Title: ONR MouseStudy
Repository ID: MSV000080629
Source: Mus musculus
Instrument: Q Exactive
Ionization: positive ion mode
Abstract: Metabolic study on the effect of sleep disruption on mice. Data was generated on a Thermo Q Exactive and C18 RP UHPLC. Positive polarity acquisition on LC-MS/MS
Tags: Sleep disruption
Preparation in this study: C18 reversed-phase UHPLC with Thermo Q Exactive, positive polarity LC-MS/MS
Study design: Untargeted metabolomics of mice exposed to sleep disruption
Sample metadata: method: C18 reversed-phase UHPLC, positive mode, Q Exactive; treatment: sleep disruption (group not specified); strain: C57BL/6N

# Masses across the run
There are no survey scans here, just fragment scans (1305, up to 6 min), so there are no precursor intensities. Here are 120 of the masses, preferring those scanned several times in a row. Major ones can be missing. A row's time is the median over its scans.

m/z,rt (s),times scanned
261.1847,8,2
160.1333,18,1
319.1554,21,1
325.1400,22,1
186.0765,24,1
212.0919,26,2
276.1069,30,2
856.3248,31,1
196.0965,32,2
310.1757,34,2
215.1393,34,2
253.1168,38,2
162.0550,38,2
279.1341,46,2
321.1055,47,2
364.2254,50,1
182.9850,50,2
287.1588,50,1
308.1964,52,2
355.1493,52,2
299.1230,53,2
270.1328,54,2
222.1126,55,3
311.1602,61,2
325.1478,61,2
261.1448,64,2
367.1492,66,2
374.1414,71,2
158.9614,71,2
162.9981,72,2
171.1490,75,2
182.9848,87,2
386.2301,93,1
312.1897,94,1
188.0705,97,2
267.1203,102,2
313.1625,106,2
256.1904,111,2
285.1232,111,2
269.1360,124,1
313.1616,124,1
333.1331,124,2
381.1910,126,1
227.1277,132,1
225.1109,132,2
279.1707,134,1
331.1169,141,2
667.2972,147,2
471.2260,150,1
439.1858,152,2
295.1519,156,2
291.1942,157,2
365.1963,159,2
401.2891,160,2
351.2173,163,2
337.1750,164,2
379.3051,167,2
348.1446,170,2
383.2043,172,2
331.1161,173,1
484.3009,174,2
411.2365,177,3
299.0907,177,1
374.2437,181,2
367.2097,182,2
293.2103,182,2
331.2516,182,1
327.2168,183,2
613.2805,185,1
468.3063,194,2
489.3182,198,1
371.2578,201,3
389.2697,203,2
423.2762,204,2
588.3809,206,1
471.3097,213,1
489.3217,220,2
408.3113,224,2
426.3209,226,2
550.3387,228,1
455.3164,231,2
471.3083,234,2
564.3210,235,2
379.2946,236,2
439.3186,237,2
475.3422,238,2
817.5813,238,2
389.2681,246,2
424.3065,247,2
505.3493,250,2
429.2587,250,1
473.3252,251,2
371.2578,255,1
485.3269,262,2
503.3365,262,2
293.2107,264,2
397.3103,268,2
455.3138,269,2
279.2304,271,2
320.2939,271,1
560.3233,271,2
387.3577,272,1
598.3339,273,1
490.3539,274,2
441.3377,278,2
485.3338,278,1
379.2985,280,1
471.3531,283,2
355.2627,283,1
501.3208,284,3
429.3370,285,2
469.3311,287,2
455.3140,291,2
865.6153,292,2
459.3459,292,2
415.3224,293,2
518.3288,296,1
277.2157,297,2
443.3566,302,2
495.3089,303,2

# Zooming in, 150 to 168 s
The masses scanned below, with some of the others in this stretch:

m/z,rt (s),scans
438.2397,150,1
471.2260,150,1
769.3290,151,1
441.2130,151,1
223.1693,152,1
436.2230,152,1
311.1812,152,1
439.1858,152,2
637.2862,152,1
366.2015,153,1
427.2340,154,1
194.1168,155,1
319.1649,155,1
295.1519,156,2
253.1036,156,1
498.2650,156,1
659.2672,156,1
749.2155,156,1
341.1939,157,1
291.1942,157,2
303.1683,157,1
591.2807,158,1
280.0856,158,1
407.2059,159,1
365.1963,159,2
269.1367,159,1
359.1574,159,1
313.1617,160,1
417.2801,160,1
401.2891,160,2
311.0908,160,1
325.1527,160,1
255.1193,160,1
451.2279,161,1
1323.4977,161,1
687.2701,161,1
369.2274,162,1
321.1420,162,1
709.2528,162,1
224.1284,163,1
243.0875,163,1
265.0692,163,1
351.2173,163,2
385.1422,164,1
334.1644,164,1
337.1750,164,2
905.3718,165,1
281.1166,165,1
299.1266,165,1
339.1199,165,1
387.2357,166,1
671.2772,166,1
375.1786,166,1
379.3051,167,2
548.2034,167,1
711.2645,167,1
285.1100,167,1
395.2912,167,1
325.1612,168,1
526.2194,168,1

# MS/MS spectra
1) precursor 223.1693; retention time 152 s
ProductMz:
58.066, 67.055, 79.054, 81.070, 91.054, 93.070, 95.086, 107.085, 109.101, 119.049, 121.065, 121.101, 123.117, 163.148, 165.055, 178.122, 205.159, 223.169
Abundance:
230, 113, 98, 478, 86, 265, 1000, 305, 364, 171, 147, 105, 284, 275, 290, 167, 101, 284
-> The ion is C14H23O2+.
Candidates for C14H22O2 [M+H]+, with the chance of each:
5% 14-methyl-1-oxacyclotetradeca-3,5-dien-2-one, CC1CCCCCCCC=CC=CC(=O)O1
4% 13-ethyl-1-oxacyclotrideca-6,9-dien-2-one, CCC1CCC=CCC=CCCCC(=O)O1
91% none of these
Fragment ions:
67.055 C5H7+
79.054 C6H7+
81.070 C6H9+
91.054 C7H7+
93.070 C7H9+
95.086 C7H11+
107.085 C8H11+
109.101 C8H13+
119.049 C8H7O+
121.065 C8H9O+
123.117 C9H15+
163.148 C12H19+
205.159 C14H21O+
223.169 C14H23O2+ (precursor)

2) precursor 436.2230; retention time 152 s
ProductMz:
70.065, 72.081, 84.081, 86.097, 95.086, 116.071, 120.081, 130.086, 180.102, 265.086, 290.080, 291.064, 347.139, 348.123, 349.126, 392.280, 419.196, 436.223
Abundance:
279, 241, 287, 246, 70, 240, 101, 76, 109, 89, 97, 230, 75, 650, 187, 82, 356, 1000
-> Ion C25H30N3O4+, likely [M+H]+ of C25H29N3O4; structure open.
Candidates for C25H29N3O4 [M+H]+, with the chance of each:
22% Cadabicine, O=C1C=Cc2ccc(O)c(c2)Oc2ccc(cc2)C=CC(=O)NCCCNCCCCN1
6% O=C1C=Cc2ccc(cc2)Oc2cc(ccc2O)C=CC(=O)NCCCNCCCCN1 (in silico)
72% none of these
Fragment ions:
70.065 C4H8N+
72.081 C4H10N+
84.081 C5H10N+
86.097 C5H12N+
95.086 C7H11+
116.071 C5H10NO2+
120.081 C8H10N+
130.086 C6H12NO2+
180.102 C10H14NO2+
265.086 C17H13O3+
290.080 C18H12NO3+
291.064 C18H11O4+
347.139 C21H19N2O3+
348.123 C21H18NO4+
419.196 C25H27N2O4+
436.223 C25H30N3O4+ (precursor)

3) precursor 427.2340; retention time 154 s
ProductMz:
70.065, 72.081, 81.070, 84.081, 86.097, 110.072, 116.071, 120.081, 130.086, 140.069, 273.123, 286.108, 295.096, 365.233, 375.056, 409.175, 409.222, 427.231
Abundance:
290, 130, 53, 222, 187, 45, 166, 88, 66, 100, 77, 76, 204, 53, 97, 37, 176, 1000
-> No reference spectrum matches. Formula candidates: C23H31N4O4+, score 0.75. If right, neutral C23H30N4O4, [M+H]+. Under C23H31N4O4+: assigned ions: 409.222 C23H29N4O3+, 365.233 C22H29N4O+, 295.096 C18H15O4+, 286.108 C16H16NO4+, 273.123 C15H17N2O3+, 130.086 C6H12NO2+, 120.081 C8H10N+, 116.071 C5H10NO2+, 110.072 C5H8N3+, 86.097 C5H12N+, 84.081 C5H10N+, 81.070 C6H9+, 72.081 C4H10N+, 70.065 C4H8N+.

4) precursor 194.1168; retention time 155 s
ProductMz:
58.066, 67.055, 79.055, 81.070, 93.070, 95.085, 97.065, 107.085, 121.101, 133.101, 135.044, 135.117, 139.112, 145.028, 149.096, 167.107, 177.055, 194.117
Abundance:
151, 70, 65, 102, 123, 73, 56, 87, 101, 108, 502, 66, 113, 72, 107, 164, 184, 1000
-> Ion formula probably C11H16NO2+.
Fragment ions:
58.066 C3H8N+
67.055 C5H7+
79.055 C6H7+
81.070 C6H9+
93.070 C7H9+
95.085 C7H11+
97.065 C6H9O+
107.085 C8H11+
133.101 C10H13+
135.044 C8H7O2+
135.117 C10H15+
139.112 C9H15O+
149.096 C10H13O+
167.107 C10H15O2+
194.117 C11H16NO2+ (precursor)

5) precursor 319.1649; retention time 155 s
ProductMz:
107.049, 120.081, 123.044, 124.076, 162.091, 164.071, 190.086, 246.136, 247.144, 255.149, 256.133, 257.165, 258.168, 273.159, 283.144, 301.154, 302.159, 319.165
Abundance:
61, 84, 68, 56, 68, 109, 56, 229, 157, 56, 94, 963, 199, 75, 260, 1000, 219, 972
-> Ion C17H23N2O4+, likely [M+H]+ of C17H22N2O4; structure open.
Fragment ions:
107.049 C7H7O+
120.081 C8H10N+
123.044 C7H7O2+
124.076 C7H10NO+
162.091 C10H12NO+
164.071 C9H10NO2+
190.086 C11H12NO2+
246.136 C14H18N2O2+•
247.144 C14H19N2O2+
255.149 C16H19N2O+
256.133 C16H18NO2+
257.165 C16H21N2O+
273.159 C16H21N2O2+
283.144 C17H19N2O2+
301.154 C17H21N2O3+
319.165 C17H23N2O4+ (precursor)

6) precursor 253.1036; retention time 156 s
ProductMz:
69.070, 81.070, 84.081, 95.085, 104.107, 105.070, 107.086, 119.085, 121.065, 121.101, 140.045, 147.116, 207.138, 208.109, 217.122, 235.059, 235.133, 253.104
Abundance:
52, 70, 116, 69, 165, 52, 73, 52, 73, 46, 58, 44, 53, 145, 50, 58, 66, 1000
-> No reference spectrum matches. No formula scored well. Fragments with one fitting formula: 107.086 C8H11+, 95.085 C7H11+, 81.070 C6H9+, 69.070 C5H9+.

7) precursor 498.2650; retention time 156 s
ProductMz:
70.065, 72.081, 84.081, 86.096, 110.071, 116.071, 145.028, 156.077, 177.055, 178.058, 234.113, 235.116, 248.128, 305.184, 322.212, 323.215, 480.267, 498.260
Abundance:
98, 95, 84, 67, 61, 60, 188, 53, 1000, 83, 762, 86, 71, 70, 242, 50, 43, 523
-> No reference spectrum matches. No formula scored well. Fragments with one fitting formula: 116.071 C5H10NO2+, 86.096 C5H12N+, 84.081 C5H10N+, 72.081 C4H10N+, 70.065 C4H8N+.

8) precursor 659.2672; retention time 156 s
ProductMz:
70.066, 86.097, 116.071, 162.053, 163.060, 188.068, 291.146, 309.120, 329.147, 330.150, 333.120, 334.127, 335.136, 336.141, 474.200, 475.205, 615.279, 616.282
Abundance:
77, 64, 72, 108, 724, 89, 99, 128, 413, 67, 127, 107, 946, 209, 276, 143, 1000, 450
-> Ion formula probably C33H40N4NaO9+. Class: Tetrapyrroles and derivatives.
Fragment ions:
70.066 C4H8N+
86.097 C5H12N+
116.071 C5H10NO2+
162.053 C7H9NNaO2+
163.060 C6H11O5+
188.068 C9H11NNaO2+
615.279 C32H40N4NaO7+

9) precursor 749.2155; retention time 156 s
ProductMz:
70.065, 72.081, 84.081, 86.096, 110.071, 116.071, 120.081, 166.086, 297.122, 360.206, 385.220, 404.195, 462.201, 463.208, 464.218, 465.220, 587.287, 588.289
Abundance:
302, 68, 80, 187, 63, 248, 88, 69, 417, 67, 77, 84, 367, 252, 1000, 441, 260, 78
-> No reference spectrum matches. No formula scored well. Fragments with one fitting formula: 120.081 C8H10N+, 116.071 C5H10NO2+, 86.096 C5H12N+, 84.081 C5H10N+, 72.081 C4H10N+, 70.065 C4H8N+.

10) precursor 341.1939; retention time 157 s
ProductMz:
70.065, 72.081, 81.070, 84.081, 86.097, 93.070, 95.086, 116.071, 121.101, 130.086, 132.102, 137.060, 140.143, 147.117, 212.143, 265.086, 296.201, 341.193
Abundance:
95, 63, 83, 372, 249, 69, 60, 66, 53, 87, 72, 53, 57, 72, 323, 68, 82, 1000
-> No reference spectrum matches. No formula scored well. Fragments with one fitting formula: 147.117 C11H15+, 140.143 C9H18N+, 116.071 C5H10NO2+, 95.086 C7H11+, 93.070 C7H9+, 86.097 C5H12N+, 84.081 C5H10N+, 81.070 C6H9+, 72.081 C4H10N+, 70.065 C4H8N+.

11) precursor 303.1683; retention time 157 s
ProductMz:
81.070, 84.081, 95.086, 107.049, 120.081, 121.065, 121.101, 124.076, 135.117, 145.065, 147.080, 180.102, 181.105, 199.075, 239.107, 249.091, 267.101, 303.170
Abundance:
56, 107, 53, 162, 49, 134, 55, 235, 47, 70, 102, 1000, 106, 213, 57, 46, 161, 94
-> Ion formula probably C17H23N2O3+. A better scan would help confirm this.
Fragment ions:
81.070 C6H9+
84.081 C5H10N+
95.086 C7H11+
107.049 C7H7O+
120.081 C8H10N+
121.065 C8H9O+
124.076 C7H10NO+
135.117 C10H15+
145.065 C10H9O+
147.080 C10H11O+
180.102 C10H14NO2+
199.075 C13H11O2+
239.107 C16H15O2+
303.170 C17H23N2O3+ (precursor)

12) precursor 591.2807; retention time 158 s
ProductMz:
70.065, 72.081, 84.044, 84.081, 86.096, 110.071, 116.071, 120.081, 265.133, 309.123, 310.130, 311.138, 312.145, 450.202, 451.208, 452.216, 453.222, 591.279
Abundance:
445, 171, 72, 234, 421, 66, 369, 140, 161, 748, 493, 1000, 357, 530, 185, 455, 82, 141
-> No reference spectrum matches. No formula scored well. Fragments with one fitting formula: 120.081 C8H10N+, 116.071 C5H10NO2+, 110.071 C5H8N3+, 86.096 C5H12N+, 84.081 C5H10N+, 84.044 C4H6NO+, 72.081 C4H10N+, 70.065 C4H8N+.

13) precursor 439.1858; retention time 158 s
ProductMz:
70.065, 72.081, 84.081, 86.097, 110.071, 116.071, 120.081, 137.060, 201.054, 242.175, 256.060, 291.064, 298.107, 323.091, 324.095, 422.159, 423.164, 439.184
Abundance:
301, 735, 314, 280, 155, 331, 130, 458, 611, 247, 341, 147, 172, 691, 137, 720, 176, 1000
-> Ion C24H27N2O6+, likely [M+H]+ of C24H26N2O6; structure open.
Fragment ions:
70.065 C4H8N+
72.081 C4H10N+
84.081 C5H10N+
86.097 C5H12N+
116.071 C5H10NO2+
120.081 C8H10N+
137.060 C8H9O2+
201.054 C12H9O3+
256.060 C14H10NO4+
291.064 C18H11O4+
298.107 C17H16NO4+
323.091 C19H15O5+
422.159 C24H24NO6+
439.184 C24H27N2O6+ (precursor)

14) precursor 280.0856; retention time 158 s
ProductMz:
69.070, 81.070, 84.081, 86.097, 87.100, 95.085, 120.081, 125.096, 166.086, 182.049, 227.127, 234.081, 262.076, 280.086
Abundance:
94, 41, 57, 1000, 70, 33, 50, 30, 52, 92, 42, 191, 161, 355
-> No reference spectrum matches. No formula scored well. Losses from the precursor: H2O to 262.076, CH2O2 to 234.081. Fragments with one fitting formula: 120.081 C8H10N+, 86.097 C5H12N+, 84.081 C5H10N+, 69.070 C5H9+.

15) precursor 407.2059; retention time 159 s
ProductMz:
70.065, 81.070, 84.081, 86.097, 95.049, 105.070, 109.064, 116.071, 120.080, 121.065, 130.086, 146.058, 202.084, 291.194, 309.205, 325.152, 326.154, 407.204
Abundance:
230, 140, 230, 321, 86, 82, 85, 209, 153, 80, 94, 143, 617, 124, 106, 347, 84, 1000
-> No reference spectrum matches. No formula scored well. Fragments with one fitting formula: 120.080 C8H10N+, 116.071 C5H10NO2+, 105.070 C8H9+, 86.097 C5H12N+, 84.081 C5H10N+, 81.070 C6H9+, 70.065 C4H8N+.

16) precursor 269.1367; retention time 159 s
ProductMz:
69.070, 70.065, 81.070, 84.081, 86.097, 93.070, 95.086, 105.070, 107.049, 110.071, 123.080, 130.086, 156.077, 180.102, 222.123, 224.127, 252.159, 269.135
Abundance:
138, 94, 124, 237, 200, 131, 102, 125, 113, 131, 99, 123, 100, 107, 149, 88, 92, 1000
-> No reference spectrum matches. No formula scored well. Fragments with one fitting formula: 110.071 C5H8N3+, 105.070 C8H9+, 95.086 C7H11+, 93.070 C7H9+, 86.097 C5H12N+, 84.081 C5H10N+, 81.070 C6H9+, 70.065 C4H8N+, 69.070 C5H9+.

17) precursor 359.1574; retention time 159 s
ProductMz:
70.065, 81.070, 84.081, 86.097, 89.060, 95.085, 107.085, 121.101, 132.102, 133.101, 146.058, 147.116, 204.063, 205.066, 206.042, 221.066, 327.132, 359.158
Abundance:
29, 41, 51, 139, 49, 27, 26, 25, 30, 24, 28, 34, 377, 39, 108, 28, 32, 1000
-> Ion formula probably C17H24N2NaO5+.
Fragment ions:
70.065 C4H8N+
81.070 C6H9+
84.081 C5H10N+
86.097 C5H12N+
95.085 C7H11+
107.085 C8H11+
132.102 C6H14NO2+
133.101 C10H13+
146.058 C7H9NNaO+
147.116 C11H15+
204.063 C9H11NNaO3+
206.042 C8H9NNaO4+
327.132 C16H20N2NaO4+
359.158 C17H24N2NaO5+ (precursor)

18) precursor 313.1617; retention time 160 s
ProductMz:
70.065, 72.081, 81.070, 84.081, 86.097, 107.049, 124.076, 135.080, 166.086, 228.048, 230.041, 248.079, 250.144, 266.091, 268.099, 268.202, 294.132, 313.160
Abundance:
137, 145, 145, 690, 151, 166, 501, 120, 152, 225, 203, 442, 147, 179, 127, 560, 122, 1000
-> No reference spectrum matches. No formula scored well. Fragments with one fitting formula: 86.097 C5H12N+, 84.081 C5H10N+, 81.070 C6H9+, 72.081 C4H10N+, 70.065 C4H8N+.

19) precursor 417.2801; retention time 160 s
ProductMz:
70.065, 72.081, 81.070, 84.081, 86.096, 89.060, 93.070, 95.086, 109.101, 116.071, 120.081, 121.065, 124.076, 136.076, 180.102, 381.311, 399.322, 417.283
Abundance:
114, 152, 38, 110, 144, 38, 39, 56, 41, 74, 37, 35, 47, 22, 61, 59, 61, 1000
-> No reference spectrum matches. No formula scored well. Fragments with one fitting formula: 136.076 C8H10NO+, 124.076 C7H10NO+, 121.065 C8H9O+, 120.081 C8H10N+, 116.071 C5H10NO2+, 109.101 C8H13+, 95.086 C7H11+, 93.070 C7H9+, 89.060 C4H9O2+, 86.096 C5H12N+, 84.081 C5H10N+, 81.070 C6H9+, 72.081 C4H10N+, 70.065 C4H8N+.

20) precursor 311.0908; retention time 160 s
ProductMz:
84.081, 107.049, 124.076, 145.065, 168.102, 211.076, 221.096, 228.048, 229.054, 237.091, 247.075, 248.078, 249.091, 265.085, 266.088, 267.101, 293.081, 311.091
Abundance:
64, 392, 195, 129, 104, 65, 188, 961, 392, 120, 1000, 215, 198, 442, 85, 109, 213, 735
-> The ion is C18H15O5+.
Fragment ions:
107.049 C7H7O+
145.065 C10H9O+
211.076 C14H11O2+
221.096 C16H13O+
237.091 C16H13O2+
247.075 C17H11O2+
249.091 C17H13O2+
265.085 C17H13O3+
267.101 C17H15O3+
293.081 C18H13O4+
311.091 C18H15O5+ (precursor)

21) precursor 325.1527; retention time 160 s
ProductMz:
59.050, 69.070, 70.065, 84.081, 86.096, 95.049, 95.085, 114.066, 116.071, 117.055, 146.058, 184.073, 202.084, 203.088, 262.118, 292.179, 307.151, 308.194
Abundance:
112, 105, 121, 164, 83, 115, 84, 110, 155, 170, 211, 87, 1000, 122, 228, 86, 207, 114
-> The ion is C17H22N2NaO3+. Another ion of the same compound would help confirm this.
Fragment ions:
59.050 C3H7O+
69.070 C5H9+
70.065 C4H8N+
84.081 C5H10N+
86.096 C5H12N+
95.049 C6H7O+
95.085 C7H11+
116.071 C5H10NO2+
117.055 C5H9O3+
146.058 C7H9NNaO+
202.084 C10H13NNaO2+

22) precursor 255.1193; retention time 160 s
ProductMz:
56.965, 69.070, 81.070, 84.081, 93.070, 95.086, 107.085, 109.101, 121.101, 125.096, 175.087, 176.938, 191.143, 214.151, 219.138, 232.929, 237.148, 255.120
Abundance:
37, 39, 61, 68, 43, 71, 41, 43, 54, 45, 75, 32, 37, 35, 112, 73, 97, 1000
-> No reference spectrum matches. No formula scored well. Fragments with one fitting formula: 109.101 C8H13+, 95.086 C7H11+, 93.070 C7H9+, 81.070 C6H9+, 69.070 C5H9+.

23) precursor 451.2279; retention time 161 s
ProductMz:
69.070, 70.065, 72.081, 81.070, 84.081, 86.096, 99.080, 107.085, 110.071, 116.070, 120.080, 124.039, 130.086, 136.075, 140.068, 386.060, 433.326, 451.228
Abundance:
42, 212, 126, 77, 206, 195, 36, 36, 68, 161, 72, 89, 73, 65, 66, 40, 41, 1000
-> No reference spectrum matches. No formula scored well. Fragments with one fitting formula: 120.080 C8H10N+, 116.070 C5H10NO2+, 110.071 C5H8N3+, 107.085 C8H11+, 86.096 C5H12N+, 84.081 C5H10N+, 81.070 C6H9+, 72.081 C4H10N+, 70.065 C4H8N+, 69.070 C5H9+.

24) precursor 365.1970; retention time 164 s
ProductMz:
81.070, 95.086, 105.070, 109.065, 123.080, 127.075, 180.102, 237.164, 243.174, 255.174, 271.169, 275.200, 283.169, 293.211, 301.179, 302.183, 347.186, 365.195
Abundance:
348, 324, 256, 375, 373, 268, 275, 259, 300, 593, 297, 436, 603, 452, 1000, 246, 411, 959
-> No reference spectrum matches. Formula candidates: C21H25N4O2+, score 0.50. Losses from the precursor: H2O to 347.186. Fragments with one fitting formula: 105.070 C8H9+, 95.086 C7H11+, 81.070 C6H9+.

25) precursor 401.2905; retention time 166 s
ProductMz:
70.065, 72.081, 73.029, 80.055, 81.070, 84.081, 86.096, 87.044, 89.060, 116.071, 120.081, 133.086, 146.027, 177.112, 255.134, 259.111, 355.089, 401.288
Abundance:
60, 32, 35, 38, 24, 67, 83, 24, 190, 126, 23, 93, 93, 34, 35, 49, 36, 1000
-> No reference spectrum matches. No formula scored well. Fragments with one fitting formula: 120.081 C8H10N+, 116.071 C5H10NO2+, 89.060 C4H9O2+, 87.044 C4H7O2+, 86.096 C5H12N+, 84.081 C5H10N+, 81.070 C6H9+, 73.029 C3H5O2+, 72.081 C4H10N+, 70.065 C4H8N+.

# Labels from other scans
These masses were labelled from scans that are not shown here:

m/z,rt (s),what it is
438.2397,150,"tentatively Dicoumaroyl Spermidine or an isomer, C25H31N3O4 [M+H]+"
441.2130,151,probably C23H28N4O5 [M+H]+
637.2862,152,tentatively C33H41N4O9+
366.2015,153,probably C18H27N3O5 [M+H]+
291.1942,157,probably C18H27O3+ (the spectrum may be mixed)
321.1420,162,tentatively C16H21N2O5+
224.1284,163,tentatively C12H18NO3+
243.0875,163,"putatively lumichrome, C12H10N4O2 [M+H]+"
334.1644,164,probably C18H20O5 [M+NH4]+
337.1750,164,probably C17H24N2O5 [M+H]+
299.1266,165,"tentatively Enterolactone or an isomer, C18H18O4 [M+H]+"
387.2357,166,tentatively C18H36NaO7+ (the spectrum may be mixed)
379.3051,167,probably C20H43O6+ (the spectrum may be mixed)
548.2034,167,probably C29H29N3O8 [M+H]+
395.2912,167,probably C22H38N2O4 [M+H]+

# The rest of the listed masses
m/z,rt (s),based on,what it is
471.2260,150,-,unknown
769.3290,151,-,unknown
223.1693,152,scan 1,C14H23O2+
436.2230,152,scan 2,probably C25H29N3O4 [M+H]+
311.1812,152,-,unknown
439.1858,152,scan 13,probably C24H26N2O6 [M+H]+
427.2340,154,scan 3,unknown
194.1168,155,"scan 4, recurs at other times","tentatively C11H16NO2+ (perhaps background, or a peak's tail)"
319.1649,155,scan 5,probably C17H22N2O4 [M+H]+
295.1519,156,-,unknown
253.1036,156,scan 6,unknown
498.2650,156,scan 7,unknown
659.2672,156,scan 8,tentatively C33H40N4NaO9+
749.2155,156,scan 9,unknown
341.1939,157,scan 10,unknown
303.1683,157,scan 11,tentatively C17H23N2O3+
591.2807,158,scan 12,unknown
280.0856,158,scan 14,unknown
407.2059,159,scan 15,unknown
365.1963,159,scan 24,unknown
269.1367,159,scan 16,unknown
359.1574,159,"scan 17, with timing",probably [M+Na]+ of the molecule that gives 337.1750 (C17H24N2O5)
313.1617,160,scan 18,unknown
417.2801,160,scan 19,unknown
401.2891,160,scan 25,unknown
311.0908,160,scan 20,C18H15O5+
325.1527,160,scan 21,probably C17H22N2NaO3+
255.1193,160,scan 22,unknown
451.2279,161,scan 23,unknown
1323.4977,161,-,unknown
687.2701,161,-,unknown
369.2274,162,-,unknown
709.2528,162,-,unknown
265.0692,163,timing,probably [M+Na]+ of the molecule that gives 243.0875 (putatively lumichrome)
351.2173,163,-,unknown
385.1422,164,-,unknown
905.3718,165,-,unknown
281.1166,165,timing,probably [M+H-H2O]+ of the molecule that gives 299.1266 (tentatively Enterolactone or an isomer)
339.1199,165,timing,probably [M+Na]+ of the molecule that gives 334.1644 (C18H20O5)
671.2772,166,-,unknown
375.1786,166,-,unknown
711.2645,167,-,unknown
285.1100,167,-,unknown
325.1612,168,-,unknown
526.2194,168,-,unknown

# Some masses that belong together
- At 163 s, 2 masses probably come from one molecule, putatively lumichrome (C12H10N4O2): 243.0875 [M+H]+ and 265.0692 [M+Na]+.
- At 164 s, 2 masses probably come from one molecule, C18H20O5: 334.1644 [M+NH4]+ and 339.1199 [M+Na]+.
- At 164 s, 2 masses probably come from one molecule, C17H24N2O5: 337.1750 [M+H]+ and 359.1574 [M+Na]+.
- At 165 s, 2 masses probably come from one molecule, tentatively Enterolactone or an isomer (C18H18O4): 299.1266 [M+H]+ and 281.1166 [M+H-H2O]+.